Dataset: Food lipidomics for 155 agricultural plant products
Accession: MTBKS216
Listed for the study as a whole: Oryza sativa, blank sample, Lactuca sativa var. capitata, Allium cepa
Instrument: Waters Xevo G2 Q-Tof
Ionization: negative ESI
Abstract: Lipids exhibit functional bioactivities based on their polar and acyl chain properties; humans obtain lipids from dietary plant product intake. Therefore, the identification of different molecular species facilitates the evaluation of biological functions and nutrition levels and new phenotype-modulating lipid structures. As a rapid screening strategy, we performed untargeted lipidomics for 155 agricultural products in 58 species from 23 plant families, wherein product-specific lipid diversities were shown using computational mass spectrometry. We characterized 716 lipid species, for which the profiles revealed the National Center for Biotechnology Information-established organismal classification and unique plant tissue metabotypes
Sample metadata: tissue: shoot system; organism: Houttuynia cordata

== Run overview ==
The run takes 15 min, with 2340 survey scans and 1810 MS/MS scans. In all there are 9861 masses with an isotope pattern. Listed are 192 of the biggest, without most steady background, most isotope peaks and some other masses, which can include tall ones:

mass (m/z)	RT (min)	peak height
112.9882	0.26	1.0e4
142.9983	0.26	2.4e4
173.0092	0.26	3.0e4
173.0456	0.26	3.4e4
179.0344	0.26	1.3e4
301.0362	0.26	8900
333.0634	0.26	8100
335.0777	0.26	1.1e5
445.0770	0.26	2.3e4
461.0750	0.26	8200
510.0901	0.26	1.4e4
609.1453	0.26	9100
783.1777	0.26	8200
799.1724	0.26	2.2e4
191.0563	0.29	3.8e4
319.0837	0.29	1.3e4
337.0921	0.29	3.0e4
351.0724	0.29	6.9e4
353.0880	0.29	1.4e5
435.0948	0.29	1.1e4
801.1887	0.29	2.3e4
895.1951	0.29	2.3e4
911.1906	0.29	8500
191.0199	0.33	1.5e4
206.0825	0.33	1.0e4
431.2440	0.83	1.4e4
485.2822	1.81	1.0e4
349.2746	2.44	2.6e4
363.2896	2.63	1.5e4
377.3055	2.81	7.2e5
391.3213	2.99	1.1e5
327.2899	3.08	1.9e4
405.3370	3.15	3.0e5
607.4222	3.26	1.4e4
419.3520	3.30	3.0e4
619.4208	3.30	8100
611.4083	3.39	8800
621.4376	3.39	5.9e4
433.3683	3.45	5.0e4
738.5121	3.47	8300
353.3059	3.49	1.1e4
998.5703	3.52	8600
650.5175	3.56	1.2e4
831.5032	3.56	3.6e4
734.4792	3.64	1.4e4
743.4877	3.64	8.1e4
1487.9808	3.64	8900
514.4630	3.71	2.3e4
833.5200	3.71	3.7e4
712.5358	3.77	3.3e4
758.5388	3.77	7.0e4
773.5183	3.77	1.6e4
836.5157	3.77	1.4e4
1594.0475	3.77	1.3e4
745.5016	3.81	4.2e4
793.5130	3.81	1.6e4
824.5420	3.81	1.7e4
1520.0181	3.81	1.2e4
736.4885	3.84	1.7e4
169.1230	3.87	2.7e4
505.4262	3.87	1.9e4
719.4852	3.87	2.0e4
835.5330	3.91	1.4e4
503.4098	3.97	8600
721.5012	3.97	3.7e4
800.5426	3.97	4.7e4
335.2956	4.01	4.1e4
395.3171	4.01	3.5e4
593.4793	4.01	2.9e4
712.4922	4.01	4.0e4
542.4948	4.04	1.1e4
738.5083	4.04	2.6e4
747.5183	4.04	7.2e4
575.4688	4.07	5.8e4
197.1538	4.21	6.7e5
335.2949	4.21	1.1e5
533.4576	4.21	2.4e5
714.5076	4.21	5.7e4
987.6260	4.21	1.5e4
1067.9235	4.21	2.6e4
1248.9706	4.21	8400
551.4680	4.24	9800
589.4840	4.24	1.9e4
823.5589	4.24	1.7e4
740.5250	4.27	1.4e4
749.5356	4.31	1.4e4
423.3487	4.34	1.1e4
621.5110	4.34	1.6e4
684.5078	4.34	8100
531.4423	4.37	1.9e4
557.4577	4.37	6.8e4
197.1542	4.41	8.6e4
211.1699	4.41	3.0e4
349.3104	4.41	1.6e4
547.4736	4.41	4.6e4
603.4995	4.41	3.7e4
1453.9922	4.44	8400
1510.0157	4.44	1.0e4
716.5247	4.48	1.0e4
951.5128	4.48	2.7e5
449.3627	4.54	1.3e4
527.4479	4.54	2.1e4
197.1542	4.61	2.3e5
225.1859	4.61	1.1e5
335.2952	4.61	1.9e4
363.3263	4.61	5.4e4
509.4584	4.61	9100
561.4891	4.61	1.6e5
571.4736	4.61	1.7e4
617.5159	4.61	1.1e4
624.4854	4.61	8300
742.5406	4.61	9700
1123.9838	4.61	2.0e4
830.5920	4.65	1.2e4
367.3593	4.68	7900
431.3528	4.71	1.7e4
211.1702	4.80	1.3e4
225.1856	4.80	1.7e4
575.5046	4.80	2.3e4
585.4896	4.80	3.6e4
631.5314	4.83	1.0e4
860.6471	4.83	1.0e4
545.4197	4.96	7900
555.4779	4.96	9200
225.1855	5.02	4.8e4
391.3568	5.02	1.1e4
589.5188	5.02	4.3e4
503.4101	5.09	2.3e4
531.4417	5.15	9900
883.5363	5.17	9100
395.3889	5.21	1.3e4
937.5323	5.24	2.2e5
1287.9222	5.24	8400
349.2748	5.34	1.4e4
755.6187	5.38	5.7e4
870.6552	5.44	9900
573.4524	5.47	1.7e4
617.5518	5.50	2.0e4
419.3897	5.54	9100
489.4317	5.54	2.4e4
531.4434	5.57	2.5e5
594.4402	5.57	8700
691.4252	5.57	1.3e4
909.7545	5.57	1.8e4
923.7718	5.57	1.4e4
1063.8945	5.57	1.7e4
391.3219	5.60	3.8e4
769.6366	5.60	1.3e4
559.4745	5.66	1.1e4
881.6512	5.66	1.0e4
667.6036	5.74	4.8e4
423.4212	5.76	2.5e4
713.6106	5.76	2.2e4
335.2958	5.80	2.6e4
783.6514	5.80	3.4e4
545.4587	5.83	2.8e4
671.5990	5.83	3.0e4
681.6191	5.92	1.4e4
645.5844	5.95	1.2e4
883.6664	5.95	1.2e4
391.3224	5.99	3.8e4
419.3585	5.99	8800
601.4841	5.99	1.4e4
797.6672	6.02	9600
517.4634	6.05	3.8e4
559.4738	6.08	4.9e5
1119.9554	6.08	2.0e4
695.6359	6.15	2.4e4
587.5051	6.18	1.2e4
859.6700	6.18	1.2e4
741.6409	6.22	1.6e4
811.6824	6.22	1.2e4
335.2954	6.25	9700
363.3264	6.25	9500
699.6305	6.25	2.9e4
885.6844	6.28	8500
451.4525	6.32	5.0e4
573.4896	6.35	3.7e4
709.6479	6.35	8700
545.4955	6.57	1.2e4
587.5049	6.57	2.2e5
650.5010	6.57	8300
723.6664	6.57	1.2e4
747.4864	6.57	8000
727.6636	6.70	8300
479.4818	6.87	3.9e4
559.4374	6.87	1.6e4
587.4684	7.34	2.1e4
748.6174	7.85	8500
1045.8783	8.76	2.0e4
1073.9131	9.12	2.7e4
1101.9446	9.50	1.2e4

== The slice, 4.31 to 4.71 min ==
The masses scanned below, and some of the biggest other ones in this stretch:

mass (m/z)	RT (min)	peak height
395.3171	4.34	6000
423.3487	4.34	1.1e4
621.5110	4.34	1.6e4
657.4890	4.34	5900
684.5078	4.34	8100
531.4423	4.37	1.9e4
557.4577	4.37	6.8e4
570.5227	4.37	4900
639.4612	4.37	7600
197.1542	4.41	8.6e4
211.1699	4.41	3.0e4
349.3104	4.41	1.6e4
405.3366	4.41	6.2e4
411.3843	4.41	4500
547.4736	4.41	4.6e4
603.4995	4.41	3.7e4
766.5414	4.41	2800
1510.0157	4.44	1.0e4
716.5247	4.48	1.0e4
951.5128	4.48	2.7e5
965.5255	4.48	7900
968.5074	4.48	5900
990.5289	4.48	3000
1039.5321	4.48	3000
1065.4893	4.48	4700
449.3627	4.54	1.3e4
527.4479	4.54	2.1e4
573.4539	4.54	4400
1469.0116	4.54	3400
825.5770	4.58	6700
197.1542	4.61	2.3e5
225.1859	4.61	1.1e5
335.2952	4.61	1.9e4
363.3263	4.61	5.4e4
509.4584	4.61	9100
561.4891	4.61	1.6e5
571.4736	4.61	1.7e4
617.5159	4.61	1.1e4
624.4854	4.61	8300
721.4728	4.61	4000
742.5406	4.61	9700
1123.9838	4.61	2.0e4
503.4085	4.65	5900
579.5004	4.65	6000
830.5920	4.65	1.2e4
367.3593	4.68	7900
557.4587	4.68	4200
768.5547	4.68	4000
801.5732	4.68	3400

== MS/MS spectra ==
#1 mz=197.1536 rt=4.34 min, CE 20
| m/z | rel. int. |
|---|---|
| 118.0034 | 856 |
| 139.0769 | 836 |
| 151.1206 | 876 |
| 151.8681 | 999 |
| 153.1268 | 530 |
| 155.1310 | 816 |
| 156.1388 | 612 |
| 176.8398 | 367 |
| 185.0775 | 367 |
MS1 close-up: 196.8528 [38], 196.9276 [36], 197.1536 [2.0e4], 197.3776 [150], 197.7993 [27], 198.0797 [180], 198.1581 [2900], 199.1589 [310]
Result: Ion formula probably C12H21O2-. This scan alone may not settle the call.

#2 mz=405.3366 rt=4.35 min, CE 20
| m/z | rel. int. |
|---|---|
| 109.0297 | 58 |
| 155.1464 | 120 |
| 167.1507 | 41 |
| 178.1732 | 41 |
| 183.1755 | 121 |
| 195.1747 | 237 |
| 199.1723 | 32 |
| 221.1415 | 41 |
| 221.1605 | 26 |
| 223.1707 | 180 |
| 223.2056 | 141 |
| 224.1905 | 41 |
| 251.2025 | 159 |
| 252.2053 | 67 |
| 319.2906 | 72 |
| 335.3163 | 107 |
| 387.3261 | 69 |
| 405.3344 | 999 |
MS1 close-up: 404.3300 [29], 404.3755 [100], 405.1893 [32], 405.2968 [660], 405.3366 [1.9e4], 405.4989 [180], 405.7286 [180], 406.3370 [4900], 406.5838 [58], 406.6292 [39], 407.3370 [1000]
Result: Ion formula probably C26H45O3-.
Peak assignments:
109.0297 = C6H5O2-
183.1755 = C12H23O-
195.1747 = C13H23O-
223.1707 = C14H23O2- loss of C12H22O
223.2056 = C15H27O- loss of C11H18O2
251.2025 = C16H27O2- loss of C10H18O
387.3261 = C26H43O2- loss of H2O
405.3344 = C26H45O3- (precursor)

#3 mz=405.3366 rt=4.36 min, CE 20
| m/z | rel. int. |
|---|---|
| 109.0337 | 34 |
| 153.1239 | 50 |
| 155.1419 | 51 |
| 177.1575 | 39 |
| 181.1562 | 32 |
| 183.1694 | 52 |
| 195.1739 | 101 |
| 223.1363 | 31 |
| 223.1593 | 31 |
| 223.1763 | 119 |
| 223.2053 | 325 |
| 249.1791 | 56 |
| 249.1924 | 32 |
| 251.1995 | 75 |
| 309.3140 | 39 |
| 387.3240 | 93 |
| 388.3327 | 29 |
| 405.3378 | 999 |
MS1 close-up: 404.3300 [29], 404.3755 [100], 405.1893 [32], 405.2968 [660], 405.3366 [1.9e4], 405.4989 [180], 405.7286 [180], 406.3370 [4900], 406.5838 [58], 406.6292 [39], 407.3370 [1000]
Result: Ion formula probably C26H45O3-.
Peak assignments:
195.1739 = C13H23O-
223.2053 = C15H27O- loss of C11H18O2
309.3140 = C21H41O- loss of C5H4O2
387.3240 = C26H43O2- loss of H2O
405.3378 = C26H45O3- (precursor)

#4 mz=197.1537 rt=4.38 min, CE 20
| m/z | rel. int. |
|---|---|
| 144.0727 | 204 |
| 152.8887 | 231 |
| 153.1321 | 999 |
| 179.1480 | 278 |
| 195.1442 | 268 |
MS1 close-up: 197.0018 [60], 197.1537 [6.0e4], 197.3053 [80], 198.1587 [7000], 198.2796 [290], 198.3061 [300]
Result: Ion formula probably C12H21O2-.

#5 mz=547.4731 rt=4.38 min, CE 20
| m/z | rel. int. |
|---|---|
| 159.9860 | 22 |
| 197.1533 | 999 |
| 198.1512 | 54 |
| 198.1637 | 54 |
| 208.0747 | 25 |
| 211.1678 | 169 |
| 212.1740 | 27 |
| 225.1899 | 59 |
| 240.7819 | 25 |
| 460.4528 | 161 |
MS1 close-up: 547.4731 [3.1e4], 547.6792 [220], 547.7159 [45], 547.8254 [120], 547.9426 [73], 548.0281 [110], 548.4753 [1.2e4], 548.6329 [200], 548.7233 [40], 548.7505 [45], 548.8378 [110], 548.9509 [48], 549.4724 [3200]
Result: Ion formula probably C35H63O4-. This scan alone may not settle the call.
Peak assignments:
197.1533 = C12H21O2-
Ranked candidates for C35H64O4 [M-H]-:
0.09 Cohibin A, CCCCCCCCCCCCC=CCCC(O)C(O)CCCCCCCCCCCCC1=CC(C)OC1=O
0.06 Cohibin B, CCCCCCCCCCCCCCC=CCCC(O)C(O)CCCCCCCCCCC1=CC(C)OC1=O
0.06 CCCCCCCCCCCCCC1(C(=O)O)CC=CC(C)C1(CCCCCCCCCCCCC)C(=O)O
0.04 9-[(Z)-tridec-9-enoyl]oxydocos-13-enoic acid, CCCC=CCCCCCCCC(=O)OC(CCCC=CCCCCCCCC)CCCCCCCC(=O)O
0.75 none of these

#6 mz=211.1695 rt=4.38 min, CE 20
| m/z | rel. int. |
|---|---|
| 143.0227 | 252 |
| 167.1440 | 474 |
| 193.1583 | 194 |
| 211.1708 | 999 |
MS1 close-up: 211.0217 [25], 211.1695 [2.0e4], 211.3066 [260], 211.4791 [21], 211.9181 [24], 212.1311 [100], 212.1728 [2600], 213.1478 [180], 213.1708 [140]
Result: Composition C13H23O2-; not identified further.
Peak assignments:
167.1440 = C11H19O- loss of C2H4O
193.1583 = C13H21O- loss of H2O
211.1708 = C13H23O2- (precursor)

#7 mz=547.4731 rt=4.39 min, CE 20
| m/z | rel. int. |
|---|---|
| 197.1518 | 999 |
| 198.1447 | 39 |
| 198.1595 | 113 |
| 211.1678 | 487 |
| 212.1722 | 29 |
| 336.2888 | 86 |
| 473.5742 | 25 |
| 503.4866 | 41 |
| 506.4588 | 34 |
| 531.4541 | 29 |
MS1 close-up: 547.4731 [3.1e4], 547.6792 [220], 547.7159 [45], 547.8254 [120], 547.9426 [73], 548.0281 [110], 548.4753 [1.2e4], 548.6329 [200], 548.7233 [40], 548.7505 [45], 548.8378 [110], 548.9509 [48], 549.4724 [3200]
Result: Ion formula probably C35H63O4-. This scan alone may not settle the call. Much of the strong signal is not assigned to this ion.

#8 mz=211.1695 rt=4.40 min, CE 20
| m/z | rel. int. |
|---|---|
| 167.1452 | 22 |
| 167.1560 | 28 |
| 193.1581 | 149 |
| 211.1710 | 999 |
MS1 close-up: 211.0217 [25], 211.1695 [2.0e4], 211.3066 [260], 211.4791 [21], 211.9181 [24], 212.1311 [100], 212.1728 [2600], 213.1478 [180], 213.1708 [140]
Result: Composition C13H23O2-; not identified further. This scan alone may not settle the call.

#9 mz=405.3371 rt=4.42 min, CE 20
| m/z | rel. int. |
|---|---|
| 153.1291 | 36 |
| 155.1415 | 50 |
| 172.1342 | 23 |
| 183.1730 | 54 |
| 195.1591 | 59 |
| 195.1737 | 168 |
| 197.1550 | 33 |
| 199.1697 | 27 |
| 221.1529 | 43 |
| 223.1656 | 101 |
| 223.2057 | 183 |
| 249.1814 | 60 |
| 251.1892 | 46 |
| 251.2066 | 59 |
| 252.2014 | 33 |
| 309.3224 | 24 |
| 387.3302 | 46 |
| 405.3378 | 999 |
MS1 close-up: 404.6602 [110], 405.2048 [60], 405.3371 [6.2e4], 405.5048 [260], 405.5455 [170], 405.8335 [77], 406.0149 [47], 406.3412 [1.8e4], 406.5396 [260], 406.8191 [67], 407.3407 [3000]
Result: Composition C26H45O3-; not identified further. This scan alone may not settle the call.

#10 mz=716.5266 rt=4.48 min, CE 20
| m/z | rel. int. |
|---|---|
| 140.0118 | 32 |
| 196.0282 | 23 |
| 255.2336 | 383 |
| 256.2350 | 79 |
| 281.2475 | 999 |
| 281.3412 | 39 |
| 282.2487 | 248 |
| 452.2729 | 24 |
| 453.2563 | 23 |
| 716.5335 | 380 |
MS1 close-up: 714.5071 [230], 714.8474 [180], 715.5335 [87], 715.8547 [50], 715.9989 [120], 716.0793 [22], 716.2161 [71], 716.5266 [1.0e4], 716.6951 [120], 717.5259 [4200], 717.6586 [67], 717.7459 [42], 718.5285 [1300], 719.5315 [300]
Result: Level 3: PE 16:0_18:1 | C39H76NO8P | [M-H]-.
Peak assignments:
255.2336 = C16H31O2-
281.2475 = C18H33O2-

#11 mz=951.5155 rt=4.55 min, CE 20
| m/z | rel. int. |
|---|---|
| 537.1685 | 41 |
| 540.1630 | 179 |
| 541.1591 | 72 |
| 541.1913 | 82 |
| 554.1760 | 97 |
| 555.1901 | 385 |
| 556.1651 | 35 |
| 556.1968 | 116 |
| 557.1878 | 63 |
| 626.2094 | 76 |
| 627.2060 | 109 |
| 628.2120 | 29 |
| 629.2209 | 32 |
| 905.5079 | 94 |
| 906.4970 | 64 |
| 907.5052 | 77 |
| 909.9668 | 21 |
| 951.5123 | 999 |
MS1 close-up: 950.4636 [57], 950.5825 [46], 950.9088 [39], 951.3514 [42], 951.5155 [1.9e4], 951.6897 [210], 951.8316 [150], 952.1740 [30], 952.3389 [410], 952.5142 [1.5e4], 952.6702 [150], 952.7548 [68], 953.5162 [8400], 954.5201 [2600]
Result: Mass differences fit CH3NO to 906.4970, CH2O2 to 905.5079. No confident formula. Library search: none.

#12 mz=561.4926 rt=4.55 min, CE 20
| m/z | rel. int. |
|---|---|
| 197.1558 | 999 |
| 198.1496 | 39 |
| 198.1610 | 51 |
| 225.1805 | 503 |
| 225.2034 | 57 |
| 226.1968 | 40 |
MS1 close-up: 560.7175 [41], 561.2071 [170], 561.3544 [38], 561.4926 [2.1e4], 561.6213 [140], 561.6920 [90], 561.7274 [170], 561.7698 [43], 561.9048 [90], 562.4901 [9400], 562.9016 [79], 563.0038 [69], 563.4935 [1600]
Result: Ion formula probably C36H65O4-. This scan alone may not settle the call.

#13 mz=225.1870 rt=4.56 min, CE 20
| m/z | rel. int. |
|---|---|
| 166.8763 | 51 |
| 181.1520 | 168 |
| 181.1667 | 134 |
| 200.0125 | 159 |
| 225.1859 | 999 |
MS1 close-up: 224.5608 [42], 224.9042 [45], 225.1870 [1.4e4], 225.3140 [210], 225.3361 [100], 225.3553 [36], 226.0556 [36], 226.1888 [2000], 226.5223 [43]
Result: Ion formula probably C14H25O2-.

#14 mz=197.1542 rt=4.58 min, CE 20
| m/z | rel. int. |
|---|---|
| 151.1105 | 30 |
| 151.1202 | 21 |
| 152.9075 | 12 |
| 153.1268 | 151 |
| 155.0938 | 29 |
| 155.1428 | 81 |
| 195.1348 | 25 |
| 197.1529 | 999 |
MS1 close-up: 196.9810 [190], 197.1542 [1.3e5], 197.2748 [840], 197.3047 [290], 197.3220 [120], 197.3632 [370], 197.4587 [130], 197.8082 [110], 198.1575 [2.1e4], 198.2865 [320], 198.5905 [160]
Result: Composition C12H21O2-; not identified further. This scan alone may not settle the call.

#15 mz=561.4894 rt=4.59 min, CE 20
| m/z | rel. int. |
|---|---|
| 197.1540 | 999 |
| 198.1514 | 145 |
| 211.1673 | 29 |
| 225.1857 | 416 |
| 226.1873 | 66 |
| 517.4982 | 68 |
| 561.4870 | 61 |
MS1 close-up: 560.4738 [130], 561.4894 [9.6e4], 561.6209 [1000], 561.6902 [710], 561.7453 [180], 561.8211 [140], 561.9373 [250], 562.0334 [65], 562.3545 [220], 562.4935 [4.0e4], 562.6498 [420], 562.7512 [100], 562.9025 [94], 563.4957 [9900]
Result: Ion formula probably C36H65O4-.
Peak assignments:
197.1540 = C12H21O2-
225.1857 = C14H25O2-
517.4982 = C35H65O2- loss of CO2
561.4870 = C36H65O4- (precursor)

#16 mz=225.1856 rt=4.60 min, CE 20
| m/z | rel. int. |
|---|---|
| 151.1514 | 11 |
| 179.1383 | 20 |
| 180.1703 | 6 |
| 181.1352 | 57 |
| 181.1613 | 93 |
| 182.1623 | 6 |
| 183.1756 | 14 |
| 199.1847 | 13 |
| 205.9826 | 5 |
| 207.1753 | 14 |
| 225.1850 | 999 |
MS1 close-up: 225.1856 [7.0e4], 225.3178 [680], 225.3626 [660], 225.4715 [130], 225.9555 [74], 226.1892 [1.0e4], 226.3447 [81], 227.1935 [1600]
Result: Comes out with scan 15, whose fragments include this mass, so it may be a piece broken off in the ion source. From this scan alone: Composition C14H25O2-; not identified further.

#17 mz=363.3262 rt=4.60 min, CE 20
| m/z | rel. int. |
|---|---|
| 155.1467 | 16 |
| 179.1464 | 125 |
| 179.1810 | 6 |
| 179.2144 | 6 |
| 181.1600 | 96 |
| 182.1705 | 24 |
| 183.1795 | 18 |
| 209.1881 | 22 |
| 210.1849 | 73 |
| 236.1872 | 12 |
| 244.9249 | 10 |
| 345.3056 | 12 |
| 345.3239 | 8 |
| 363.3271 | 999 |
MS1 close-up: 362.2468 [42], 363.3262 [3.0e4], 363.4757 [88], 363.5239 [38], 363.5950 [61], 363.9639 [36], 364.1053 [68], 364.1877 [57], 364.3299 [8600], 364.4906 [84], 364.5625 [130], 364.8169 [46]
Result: Ion formula probably C24H43O2-. This scan alone may not settle the call.

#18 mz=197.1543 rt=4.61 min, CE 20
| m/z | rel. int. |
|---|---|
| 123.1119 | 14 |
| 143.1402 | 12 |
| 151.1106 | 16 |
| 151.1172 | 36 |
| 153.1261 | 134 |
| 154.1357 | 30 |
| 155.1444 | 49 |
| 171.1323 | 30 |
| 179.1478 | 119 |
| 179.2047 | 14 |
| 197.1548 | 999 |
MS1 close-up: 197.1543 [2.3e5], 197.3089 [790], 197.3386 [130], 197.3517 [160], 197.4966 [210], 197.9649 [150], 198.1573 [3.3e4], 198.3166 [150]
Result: Appears at about the same time as scan 15, whose fragments include this mass, so it may be a piece broken off in the ion source. From this scan alone: Composition C12H21O2-; not identified further. This scan alone may not settle the call.

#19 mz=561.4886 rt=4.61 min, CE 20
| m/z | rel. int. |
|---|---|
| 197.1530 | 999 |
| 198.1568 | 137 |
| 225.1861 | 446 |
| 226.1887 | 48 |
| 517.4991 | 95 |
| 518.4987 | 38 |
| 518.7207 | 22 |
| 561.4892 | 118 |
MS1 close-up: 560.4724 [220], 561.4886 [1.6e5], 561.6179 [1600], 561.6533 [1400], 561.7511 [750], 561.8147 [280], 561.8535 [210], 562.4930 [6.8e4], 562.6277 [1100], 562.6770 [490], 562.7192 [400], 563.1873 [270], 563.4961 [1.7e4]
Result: Likely formula C36H66O4 ([M-H]-, ion C36H65O4-).
Peak assignments:
197.1530 = C12H21O2-
225.1861 = C14H25O2-
517.4991 = C35H65O2- loss of CO2
561.4892 = C36H65O4- (precursor)

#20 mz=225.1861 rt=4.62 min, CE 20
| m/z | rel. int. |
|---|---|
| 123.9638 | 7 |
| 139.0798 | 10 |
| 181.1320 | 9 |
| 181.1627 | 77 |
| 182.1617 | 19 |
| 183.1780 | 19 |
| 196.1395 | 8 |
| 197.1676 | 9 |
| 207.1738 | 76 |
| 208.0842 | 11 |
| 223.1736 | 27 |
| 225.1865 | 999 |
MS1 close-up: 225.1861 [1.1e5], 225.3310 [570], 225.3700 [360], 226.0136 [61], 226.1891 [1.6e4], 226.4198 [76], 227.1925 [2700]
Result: Appears at about the same time as scan 19, which has this ion among its fragments, so it may be a piece broken off in the ion source. From this scan alone: Composition C14H25O2-; not identified further.

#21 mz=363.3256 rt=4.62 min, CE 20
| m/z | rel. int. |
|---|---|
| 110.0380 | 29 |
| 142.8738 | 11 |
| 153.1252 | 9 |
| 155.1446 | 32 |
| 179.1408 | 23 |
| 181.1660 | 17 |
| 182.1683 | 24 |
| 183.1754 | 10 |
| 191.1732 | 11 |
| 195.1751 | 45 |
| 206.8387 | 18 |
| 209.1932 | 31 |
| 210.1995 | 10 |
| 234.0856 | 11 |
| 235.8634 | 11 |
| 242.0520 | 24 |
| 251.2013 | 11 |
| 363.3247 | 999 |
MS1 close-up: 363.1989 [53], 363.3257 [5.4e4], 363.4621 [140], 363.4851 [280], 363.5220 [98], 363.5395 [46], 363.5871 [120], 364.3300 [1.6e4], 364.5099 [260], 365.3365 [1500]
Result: Ion formula probably C24H43O2-.

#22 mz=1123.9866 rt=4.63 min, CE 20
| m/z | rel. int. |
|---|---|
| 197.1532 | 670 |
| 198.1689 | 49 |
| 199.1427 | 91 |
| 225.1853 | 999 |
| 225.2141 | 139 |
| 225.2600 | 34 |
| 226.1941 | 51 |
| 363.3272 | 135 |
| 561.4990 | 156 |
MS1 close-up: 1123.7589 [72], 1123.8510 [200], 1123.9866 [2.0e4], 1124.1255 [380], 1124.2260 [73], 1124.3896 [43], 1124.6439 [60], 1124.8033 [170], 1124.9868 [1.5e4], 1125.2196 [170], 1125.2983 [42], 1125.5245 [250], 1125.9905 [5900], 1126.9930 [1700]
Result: Comes out with scan 19, and together they fit one molecule, C36H66O4, as [M-H]- there and [2M-H]- here. That would make the ion C72H131O8-.
Peak assignments:
197.1532 = C12H21O2-
225.1853 = C14H25O2-
363.3272 = C24H43O2-

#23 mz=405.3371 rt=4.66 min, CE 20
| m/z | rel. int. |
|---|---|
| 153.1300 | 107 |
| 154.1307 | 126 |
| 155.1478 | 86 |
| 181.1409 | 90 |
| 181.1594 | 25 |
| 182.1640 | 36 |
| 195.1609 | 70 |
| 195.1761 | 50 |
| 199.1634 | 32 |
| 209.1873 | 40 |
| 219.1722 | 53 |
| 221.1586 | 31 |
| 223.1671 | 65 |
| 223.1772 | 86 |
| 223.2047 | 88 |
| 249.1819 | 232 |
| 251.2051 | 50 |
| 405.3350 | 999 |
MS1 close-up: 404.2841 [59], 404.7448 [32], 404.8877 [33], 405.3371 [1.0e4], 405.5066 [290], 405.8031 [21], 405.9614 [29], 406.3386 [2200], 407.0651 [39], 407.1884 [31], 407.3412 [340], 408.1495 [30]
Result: Composition C26H45O3-; not identified further. This scan alone may not settle the call.

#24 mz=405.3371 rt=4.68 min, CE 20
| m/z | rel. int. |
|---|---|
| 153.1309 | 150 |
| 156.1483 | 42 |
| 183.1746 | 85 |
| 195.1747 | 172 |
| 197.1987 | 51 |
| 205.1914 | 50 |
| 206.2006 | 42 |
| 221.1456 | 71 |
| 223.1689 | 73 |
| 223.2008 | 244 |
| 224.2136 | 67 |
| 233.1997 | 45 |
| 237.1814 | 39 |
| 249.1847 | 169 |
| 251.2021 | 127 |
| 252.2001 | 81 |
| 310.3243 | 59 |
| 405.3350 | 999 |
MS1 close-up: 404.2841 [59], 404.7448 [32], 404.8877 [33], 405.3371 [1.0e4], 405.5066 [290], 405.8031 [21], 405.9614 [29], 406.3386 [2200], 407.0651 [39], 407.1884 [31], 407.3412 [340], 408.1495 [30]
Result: No confident formula. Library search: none.

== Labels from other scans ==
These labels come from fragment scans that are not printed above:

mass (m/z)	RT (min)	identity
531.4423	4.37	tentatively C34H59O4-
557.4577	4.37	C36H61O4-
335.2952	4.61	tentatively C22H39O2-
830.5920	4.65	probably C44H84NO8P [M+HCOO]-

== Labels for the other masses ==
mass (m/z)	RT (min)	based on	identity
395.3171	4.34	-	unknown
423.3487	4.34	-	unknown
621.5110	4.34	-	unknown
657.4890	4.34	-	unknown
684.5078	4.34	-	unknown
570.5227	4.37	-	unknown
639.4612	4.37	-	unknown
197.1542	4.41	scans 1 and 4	tentatively C12H21O2-
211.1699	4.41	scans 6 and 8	C13H23O2-
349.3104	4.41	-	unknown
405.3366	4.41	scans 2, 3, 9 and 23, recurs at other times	tentatively C26H45O3- (perhaps background, or a peak's tail)
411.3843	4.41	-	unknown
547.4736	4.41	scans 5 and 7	tentatively C35H63O4-
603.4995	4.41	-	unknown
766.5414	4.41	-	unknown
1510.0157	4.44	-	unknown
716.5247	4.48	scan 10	PE 16:0_18:1, C39H76NO8P [M-H]-
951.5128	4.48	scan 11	unknown
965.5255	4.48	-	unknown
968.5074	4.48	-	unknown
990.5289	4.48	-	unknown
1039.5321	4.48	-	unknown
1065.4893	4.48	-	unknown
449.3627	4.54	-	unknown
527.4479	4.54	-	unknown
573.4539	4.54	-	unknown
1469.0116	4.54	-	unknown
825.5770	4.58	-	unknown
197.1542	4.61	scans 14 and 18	probably C12H21O2-
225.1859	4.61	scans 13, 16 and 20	tentatively C14H25O2-
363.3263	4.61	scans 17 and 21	tentatively C24H43O2-
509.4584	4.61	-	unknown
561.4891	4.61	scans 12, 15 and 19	probably C36H66O4 [M-H]-
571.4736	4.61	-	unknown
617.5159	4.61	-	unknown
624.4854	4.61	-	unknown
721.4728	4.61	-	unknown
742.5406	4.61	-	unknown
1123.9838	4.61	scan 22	tentatively C72H131O8-
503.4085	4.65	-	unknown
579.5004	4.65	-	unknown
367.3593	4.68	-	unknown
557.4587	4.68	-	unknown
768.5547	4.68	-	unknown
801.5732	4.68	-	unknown